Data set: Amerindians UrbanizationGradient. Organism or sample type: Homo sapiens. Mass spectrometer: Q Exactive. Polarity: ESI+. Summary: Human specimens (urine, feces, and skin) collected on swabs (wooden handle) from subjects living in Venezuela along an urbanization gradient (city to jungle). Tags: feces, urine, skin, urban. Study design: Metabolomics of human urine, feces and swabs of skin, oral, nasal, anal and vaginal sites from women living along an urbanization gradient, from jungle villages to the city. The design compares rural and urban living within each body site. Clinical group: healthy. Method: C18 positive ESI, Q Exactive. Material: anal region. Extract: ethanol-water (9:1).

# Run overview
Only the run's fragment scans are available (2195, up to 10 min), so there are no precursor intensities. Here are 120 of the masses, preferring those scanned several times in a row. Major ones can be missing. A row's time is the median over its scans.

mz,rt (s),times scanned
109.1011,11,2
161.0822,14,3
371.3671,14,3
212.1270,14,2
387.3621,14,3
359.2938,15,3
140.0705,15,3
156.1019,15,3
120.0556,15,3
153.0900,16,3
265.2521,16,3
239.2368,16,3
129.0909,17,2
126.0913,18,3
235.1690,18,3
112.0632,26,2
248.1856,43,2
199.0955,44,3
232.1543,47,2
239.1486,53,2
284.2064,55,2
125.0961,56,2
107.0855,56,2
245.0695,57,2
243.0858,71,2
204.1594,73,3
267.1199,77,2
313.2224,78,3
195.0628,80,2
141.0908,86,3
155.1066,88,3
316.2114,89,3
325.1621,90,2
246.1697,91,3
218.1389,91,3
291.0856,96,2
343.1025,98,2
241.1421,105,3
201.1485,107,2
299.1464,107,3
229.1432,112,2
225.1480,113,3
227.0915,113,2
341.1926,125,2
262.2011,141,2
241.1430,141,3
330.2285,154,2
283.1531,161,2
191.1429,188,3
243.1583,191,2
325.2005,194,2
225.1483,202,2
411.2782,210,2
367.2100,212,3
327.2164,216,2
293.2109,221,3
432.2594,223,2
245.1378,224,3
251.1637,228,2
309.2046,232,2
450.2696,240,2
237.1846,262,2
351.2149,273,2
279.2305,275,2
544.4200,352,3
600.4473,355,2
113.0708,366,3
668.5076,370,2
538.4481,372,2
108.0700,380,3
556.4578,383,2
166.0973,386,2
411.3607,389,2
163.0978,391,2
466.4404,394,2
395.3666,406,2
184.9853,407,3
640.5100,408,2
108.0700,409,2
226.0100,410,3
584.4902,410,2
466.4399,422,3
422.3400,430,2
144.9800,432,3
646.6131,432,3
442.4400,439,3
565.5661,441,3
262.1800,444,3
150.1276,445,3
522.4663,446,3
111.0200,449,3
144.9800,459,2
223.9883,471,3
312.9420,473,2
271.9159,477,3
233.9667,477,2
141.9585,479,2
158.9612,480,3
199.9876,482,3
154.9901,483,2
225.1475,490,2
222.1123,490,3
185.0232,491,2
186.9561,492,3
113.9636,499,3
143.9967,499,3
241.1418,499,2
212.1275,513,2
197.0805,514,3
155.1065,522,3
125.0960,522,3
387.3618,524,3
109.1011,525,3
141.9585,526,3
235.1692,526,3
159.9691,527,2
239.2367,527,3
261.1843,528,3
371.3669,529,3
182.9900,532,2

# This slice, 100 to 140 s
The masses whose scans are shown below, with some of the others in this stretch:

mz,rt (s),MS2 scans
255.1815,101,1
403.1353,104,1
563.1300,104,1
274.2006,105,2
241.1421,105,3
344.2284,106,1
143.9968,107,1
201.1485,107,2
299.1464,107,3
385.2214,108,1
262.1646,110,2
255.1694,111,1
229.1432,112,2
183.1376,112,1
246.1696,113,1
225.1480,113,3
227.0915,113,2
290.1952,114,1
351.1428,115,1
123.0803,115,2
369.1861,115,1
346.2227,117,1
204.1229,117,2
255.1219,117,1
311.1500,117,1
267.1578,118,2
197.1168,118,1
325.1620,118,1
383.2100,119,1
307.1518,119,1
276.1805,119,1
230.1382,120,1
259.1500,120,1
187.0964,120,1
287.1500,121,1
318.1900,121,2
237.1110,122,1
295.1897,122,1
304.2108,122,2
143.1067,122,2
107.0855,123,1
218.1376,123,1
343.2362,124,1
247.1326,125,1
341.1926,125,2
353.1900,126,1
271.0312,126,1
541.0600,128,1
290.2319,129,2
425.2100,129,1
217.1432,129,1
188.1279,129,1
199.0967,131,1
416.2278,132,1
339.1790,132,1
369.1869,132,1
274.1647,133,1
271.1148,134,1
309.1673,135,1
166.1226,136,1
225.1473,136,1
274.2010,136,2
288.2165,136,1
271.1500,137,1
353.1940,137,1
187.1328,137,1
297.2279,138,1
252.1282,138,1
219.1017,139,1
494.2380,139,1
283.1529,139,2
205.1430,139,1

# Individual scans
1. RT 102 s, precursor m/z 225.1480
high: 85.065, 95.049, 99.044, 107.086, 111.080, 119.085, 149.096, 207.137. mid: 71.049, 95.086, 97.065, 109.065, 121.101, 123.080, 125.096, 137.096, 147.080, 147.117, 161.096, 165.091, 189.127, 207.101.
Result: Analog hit: 7-methylidene-10-oxo-4-propan-2-ylundec-5-enoic acid | C=C(C=CC(CCC(=O)O)C(C)C)CCC(C)=O | [M+H]+ | delta -28.0313 | -C2H4. That gives C13H20O3 ([M+H]+). The scaffold is a hypothesis.
Assigned peaks:
  85.065: C5H9O+
  95.049: C6H7O+
  95.086: C7H11+
  97.065: C6H9O+
  99.044: C5H7O2+
  107.086: C8H11+
  109.065: C7H9O+
  111.080: C7H11O+
  119.085: C9H11+
  137.096: C9H13O+
  147.080: C10H11O+
  147.117: C11H15+
  149.096: C10H13O+
  161.096: C11H13O+
  165.091: C10H13O2+
  189.127: C13H17O+
  207.137: C13H19O2+

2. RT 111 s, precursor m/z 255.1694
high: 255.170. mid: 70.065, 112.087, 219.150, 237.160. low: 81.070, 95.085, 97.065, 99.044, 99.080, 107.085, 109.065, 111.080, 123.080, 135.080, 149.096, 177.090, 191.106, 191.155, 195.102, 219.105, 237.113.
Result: Ion formula C13H23N2O3+; adduct and structure open.
Assigned peaks:
  70.065: C4H8N+
  81.070: C6H9+
  95.085: C7H11+
  97.065: C6H9O+
  99.044: C5H7O2+
  99.080: C6H11O+
  107.085: C8H11+
  109.065: C7H9O+
  111.080: C7H11O+
  149.096: C10H13O+
  177.090: C11H13O2+
  191.106: C12H15O2+
  191.155: C12H19N2+
  195.102: C11H15O3+
  219.150: C13H19N2O+
  237.160: C13H21N2O2+
  255.170: C13H23N2O3+ precursor

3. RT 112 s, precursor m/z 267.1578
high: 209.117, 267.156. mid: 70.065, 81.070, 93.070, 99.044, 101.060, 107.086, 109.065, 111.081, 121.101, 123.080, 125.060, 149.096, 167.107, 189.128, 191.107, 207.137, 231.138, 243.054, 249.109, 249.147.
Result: Losses from the precursor: H2O to 249.147, 2 H2O to 231.138, C2H4O2 to 207.137. By mass alone: 111.081 C7H11O+, 107.086 C8H11+, 93.070 C7H9+, 81.070 C6H9+, 70.065 C4H8N+. Possible markers: 70.065 (proline immonium).

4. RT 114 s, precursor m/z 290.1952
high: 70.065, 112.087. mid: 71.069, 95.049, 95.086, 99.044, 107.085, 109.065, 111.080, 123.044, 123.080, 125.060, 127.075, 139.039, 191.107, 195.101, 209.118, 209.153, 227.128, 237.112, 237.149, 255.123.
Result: Best ion formula, uncertain: C14H28NO5+. This scan alone may not settle the call.
Assigned peaks:
  70.065: C4H8N+
  95.049: C6H7O+
  95.086: C7H11+
  99.044: C5H7O2+
  107.085: C8H11+
  109.065: C7H9O+
  111.080: C7H11O+
  123.044: C7H7O2+
  125.060: C7H9O2+
  127.075: C7H11O2+
  139.039: C7H7O3+
  191.107: C12H15O2+
  195.101: C11H15O3+
  209.118: C12H17O3+
  209.153: C13H21O2+
  227.128: C12H19O4+
  237.149: C14H21O3+

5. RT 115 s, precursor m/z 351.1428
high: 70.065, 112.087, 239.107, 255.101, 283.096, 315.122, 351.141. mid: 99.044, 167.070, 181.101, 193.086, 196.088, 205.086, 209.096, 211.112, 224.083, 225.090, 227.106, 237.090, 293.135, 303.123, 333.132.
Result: Losses from the precursor: H2O to 333.132, 2 H2O to 315.122, C6H10O4 to 205.086. By mass alone: 70.065 C4H8N+. Possible markers: 70.065 (proline immonium).

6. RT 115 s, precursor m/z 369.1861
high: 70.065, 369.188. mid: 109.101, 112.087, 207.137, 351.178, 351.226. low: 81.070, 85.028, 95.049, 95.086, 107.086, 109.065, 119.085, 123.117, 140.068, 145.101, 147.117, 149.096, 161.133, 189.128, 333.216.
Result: By mass alone: 161.133 C12H17+, 147.117 C11H15+, 145.101 C11H13+, 123.117 C9H15+, 119.085 C9H11+, 109.101 C8H13+, 107.086 C8H11+, 95.086 C7H11+, 85.028 C4H5O2+, 81.070 C6H9+, 70.065 C4H8N+. Possible markers: 70.065 (proline immonium).

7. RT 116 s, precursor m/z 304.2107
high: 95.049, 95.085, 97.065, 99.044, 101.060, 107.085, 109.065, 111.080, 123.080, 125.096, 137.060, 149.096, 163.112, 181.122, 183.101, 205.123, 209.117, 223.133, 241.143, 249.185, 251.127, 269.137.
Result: A weak lead: CAR 8:0;O, C15H29NO5, [M+H]+. This scan alone may not settle the call.
Assigned peaks:
  95.049: C6H7O+
  95.085: C7H11+
  97.065: C6H9O+
  99.044: C5H7O2+
  101.060: C5H9O2+
  107.085: C8H11+
  109.065: C7H9O+
  111.080: C7H11O+
  137.060: C8H9O2+
  149.096: C10H13O+
  163.112: C11H15O+
  205.123: C13H17O2+
  209.117: C12H17O3+
  223.133: C13H19O3+
  241.143: C13H21O4+

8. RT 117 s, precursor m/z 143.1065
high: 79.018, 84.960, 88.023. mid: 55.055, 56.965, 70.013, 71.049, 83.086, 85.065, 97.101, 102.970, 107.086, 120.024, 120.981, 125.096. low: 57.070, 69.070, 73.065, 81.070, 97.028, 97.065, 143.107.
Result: Ion C8H15O2+, likely [M+H]+ of C8H14O2; structure open. Much of the strong signal is not assigned to this ion.

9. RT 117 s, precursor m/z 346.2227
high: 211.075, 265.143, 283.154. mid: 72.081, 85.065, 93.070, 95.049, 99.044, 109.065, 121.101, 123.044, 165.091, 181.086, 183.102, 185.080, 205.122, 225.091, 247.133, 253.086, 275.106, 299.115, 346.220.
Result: Best ion formula, uncertain: C17H32NO6+. This scan alone may not settle the call.
Assigned peaks:
  72.081: C4H10N+
  85.065: C5H9O+
  93.070: C7H9+
  95.049: C6H7O+
  99.044: C5H7O2+
  109.065: C7H9O+
  123.044: C7H7O2+
  165.091: C10H13O2+
  181.086: C10H13O3+
  183.102: C10H15O3+
  185.080: C9H13O4+
  247.133: C15H19O3+
  265.143: C15H21O4+
  283.154: C15H23O5+
  346.220: C17H32NO6+ precursor

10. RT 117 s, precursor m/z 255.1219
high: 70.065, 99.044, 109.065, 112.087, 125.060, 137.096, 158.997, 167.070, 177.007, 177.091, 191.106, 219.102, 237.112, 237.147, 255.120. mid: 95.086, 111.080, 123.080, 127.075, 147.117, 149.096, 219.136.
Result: Losses from the precursor: H2O to 237.112, 2 H2O to 219.102, CH2O2 + H2O to 191.106, C6H10O4 to 109.065. By mass alone: 147.117 C11H15+, 95.086 C7H11+, 70.065 C4H8N+. Possible markers: 70.065 (proline immonium).

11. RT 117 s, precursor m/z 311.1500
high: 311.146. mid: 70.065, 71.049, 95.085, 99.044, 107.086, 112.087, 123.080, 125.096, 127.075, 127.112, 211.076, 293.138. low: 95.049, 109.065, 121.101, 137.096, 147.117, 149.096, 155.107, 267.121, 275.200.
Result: Ranked ion formulas (unconfirmed): C17H19N4O2+, score 0.72. Top candidate: [M+H]+ of C17H18N4O2. If C17H19N4O2+: assigned ions: 293.138 C17H17N4O+, 211.076 C14H11O2+, 155.107 C9H15O2+, 149.096 C10H13O+, 147.117 C11H15+, 137.096 C9H13O+, 127.075 C7H11O2+, 112.087 C5H10N3+, 109.065 C7H9O+, 107.086 C8H11+, 99.044 C5H7O2+, 95.085 C7H11+, 95.049 C6H7O+, 71.049 C4H7O+, 70.065 C4H8N+.

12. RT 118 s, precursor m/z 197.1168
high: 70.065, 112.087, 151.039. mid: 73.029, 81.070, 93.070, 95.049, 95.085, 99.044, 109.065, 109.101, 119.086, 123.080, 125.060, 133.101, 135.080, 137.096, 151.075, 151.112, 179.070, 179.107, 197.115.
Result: Losses from the precursor: H2O to 179.107, CH2O2 to 151.112, C2H6O to 151.075, C2H4O2 to 137.096. By mass alone: 151.112 C10H15O+, 119.086 C9H11+, 109.101 C8H13+, 95.085 C7H11+, 93.070 C7H9+, 81.070 C6H9+, 73.029 C3H5O2+.

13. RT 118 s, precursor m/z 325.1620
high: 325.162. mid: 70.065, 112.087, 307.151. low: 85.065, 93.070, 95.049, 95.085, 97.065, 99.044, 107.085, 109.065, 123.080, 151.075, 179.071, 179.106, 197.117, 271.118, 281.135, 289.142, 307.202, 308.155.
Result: Losses from the precursor: H2O to 307.151. By mass alone: 99.044 C5H7O2+, 70.065 C4H8N+. Possible markers: 70.065 (proline immonium).

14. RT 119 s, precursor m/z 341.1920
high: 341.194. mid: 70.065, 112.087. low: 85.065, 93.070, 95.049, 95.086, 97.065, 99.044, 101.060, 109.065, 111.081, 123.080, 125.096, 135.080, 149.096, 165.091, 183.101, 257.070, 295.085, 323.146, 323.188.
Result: By mass alone: 109.065 C7H9O+, 95.086 C7H11+, 93.070 C7H9+, 70.065 C4H8N+. Possible markers: 70.065 (proline immonium).

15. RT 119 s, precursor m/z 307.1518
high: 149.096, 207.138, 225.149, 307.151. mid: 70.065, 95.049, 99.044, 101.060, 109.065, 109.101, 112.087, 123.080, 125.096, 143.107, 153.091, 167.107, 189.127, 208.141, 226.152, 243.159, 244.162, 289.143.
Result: Losses from the precursor: H2O to 289.143. By mass alone: 143.107 C8H15O2+, 109.101 C8H13+, 70.065 C4H8N+. Possible markers: 70.065 (proline immonium).

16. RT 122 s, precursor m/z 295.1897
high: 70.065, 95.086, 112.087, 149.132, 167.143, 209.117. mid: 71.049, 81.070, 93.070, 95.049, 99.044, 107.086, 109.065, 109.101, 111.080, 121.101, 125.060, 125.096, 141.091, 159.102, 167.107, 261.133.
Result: Losses from the precursor: C6H10O4 to 149.132. By mass alone: 149.132 C11H17+, 141.091 C8H13O2+, 109.101 C8H13+, 107.086 C8H11+, 95.086 C7H11+, 93.070 C7H9+, 81.070 C6H9+, 71.049 C4H7O+, 70.065 C4H8N+. Possible markers: 70.065 (proline immonium).

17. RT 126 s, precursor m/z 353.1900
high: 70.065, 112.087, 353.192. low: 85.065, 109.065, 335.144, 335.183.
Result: Best ion formula, uncertain: C17H26N3O5+. The selected precursor is its M+1 isotope peak.

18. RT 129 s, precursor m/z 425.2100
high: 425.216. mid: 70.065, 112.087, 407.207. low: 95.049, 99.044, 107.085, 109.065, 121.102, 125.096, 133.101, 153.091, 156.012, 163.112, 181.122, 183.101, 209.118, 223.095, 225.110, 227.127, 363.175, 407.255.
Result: By mass alone: 163.112 C11H15O+, 112.087 C5H10N3+, 107.085 C8H11+, 70.065 C4H8N+. Possible markers: 70.065 (proline immonium).

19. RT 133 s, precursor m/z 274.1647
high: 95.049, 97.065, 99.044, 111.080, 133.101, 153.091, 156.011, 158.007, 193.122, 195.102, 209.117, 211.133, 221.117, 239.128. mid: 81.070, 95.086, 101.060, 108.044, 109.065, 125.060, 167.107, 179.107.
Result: Ion formula C13H24NO5+; adduct and structure open.
Assigned peaks:
  81.070: C6H9+
  95.049: C6H7O+
  95.086: C7H11+
  97.065: C6H9O+
  99.044: C5H7O2+
  101.060: C5H9O2+
  109.065: C7H9O+
  111.080: C7H11O+
  125.060: C7H9O2+
  153.091: C9H13O2+
  167.107: C10H15O2+
  179.107: C11H15O2+
  193.122: C12H17O2+
  195.102: C11H15O3+
  209.117: C12H17O3+
  211.133: C12H19O3+
  221.117: C13H17O3+
  239.128: C13H19O4+

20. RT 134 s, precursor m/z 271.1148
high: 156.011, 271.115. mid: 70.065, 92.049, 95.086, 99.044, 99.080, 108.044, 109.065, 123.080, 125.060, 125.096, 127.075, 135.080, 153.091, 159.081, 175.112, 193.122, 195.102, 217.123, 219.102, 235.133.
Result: Best ion formula, uncertain: C11H20NaO6+. The call may need more than this one scan. Much of the strong signal is not assigned to this ion.

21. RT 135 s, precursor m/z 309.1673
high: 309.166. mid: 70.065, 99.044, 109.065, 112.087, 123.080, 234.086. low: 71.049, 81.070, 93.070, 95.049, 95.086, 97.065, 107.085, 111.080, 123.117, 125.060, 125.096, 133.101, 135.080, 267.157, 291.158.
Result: Losses from the precursor: H2O to 291.158, C2H2O to 267.157. By mass alone: 123.117 C9H15+, 107.085 C8H11+, 97.065 C6H9O+, 95.086 C7H11+, 93.070 C7H9+, 81.070 C6H9+, 71.049 C4H7O+, 70.065 C4H8N+. Possible markers: 70.065 (proline immonium).

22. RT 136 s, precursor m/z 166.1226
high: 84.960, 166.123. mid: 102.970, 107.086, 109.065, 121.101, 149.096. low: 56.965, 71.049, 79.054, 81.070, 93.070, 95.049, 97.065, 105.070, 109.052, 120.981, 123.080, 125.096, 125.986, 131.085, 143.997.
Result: Ion formula C10H16NO+; adduct and structure open.
Assigned peaks:
  79.054: C6H7+
  81.070: C6H9+
  93.070: C7H9+
  105.070: C8H9+
  107.086: C8H11+
  109.052: C6H7NO+•
  109.065: C7H9O+
  131.085: C10H11+
  149.096: C10H13O+
  166.123: C10H16NO+ precursor

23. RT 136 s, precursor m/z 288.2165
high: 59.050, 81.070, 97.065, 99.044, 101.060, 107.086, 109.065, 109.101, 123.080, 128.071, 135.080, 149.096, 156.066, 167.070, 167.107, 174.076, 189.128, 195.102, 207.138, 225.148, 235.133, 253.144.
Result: Best ion formula, uncertain: C15H30NO4+.
Assigned peaks:
  59.050: C3H7O+
  81.070: C6H9+
  97.065: C6H9O+
  99.044: C5H7O2+
  101.060: C5H9O2+
  107.086: C8H11+
  109.065: C7H9O+
  109.101: C8H13+
  149.096: C10H13O+
  156.066: C7H10NO3+
  174.076: C7H12NO4+
  189.128: C13H17O+
  207.138: C13H19O2+
  225.148: C13H21O3+

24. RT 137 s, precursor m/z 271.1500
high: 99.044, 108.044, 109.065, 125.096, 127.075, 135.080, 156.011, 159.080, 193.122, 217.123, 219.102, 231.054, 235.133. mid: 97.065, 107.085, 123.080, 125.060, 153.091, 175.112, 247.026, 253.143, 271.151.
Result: By mass alone: 107.085 C8H11+.

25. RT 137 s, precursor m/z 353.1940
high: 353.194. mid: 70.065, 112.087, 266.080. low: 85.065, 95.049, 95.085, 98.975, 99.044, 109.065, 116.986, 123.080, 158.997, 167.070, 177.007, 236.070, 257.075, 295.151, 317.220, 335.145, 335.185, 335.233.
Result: Losses from the precursor: H2O to 335.185. By mass alone: 95.085 C7H11+, 70.065 C4H8N+. Possible markers: 70.065 (proline immonium).

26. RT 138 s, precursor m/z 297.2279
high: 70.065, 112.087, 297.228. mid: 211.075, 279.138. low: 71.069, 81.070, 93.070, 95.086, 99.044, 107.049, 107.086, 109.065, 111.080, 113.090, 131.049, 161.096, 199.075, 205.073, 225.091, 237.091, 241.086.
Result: By mass alone: 70.065 C4H8N+. Possible markers: 70.065 (proline immonium). Ranked ion formulas (unconfirmed): C15H29N4O2+, score 0.11.

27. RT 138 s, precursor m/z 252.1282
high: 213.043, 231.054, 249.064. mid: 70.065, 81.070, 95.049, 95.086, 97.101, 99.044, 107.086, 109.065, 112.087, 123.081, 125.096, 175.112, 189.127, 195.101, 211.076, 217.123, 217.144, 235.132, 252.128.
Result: By mass alone: 107.086 C8H11+, 97.101 C7H13+, 95.086 C7H11+, 81.070 C6H9+, 70.065 C4H8N+. Possible markers: 70.065 (proline immonium).

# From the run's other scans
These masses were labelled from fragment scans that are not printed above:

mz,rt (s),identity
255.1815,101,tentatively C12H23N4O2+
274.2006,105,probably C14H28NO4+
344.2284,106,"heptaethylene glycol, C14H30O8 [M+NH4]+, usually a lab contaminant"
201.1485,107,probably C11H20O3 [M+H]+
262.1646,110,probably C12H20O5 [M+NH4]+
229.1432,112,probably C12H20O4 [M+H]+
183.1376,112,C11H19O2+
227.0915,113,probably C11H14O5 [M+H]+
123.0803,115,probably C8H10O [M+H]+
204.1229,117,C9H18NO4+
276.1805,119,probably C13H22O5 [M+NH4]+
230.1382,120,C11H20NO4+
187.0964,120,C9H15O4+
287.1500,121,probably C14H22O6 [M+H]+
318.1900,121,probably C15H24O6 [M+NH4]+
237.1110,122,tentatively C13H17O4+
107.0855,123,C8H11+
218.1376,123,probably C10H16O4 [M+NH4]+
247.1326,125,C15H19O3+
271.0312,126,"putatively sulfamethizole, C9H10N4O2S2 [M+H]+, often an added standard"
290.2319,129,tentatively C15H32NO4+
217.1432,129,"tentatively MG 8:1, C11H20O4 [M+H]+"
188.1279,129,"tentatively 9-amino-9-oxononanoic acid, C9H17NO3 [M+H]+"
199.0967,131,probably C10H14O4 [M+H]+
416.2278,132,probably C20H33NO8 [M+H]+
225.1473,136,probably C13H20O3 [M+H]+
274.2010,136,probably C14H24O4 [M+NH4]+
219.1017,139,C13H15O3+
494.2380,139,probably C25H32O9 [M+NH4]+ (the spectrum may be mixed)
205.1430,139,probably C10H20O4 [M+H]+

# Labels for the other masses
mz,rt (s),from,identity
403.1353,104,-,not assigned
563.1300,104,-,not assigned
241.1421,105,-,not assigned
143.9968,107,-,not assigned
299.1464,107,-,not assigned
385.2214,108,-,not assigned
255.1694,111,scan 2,C13H23N2O3+
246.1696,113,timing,probably [M+NH4]+ of the molecule that gives 229.1432 (C12H20O4)
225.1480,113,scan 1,probably C13H20O3 [M+H]+
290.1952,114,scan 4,tentatively C14H28NO5+
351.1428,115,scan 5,not assigned
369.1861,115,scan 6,not assigned
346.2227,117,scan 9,tentatively C17H32NO6+
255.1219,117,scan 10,not assigned
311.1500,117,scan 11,not assigned
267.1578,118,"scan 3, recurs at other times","not assigned (perhaps background, or a peak's tail)"
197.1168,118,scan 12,not assigned
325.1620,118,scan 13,not assigned
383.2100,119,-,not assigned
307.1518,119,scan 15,not assigned
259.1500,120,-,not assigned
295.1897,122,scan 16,not assigned
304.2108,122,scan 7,"tentatively CAR 8:0;O, C15H29NO5 [M+H]+"
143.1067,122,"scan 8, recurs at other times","probably C8H14O2 [M+H]+ (the spectrum may be mixed) (perhaps background, or a peak's tail)"
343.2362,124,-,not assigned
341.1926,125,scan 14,not assigned
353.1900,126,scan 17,perhaps an isotope peak of C17H26N3O5+
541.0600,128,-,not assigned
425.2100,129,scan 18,not assigned
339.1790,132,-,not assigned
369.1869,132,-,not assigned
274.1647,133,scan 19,C13H24NO5+
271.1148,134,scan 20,tentatively C11H20NaO6+ (the spectrum may be mixed)
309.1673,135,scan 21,not assigned
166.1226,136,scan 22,C10H16NO+
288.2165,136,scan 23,tentatively C15H30NO4+
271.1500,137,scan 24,not assigned
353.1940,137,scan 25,not assigned
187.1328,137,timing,probably [M+H-H2O]+ of the molecule that gives 205.1430 (C10H20O4)
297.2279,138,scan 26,not assigned
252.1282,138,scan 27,not assigned
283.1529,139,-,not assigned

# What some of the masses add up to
- At 112 s, 2 masses probably come from one molecule, C12H20O4: 229.1432 [M+H]+ and 246.1696 [M+NH4]+.
- At 139 s, 2 masses probably come from one molecule, C10H20O4: 205.1430 [M+H]+ and 187.1328 [M+H-H2O]+.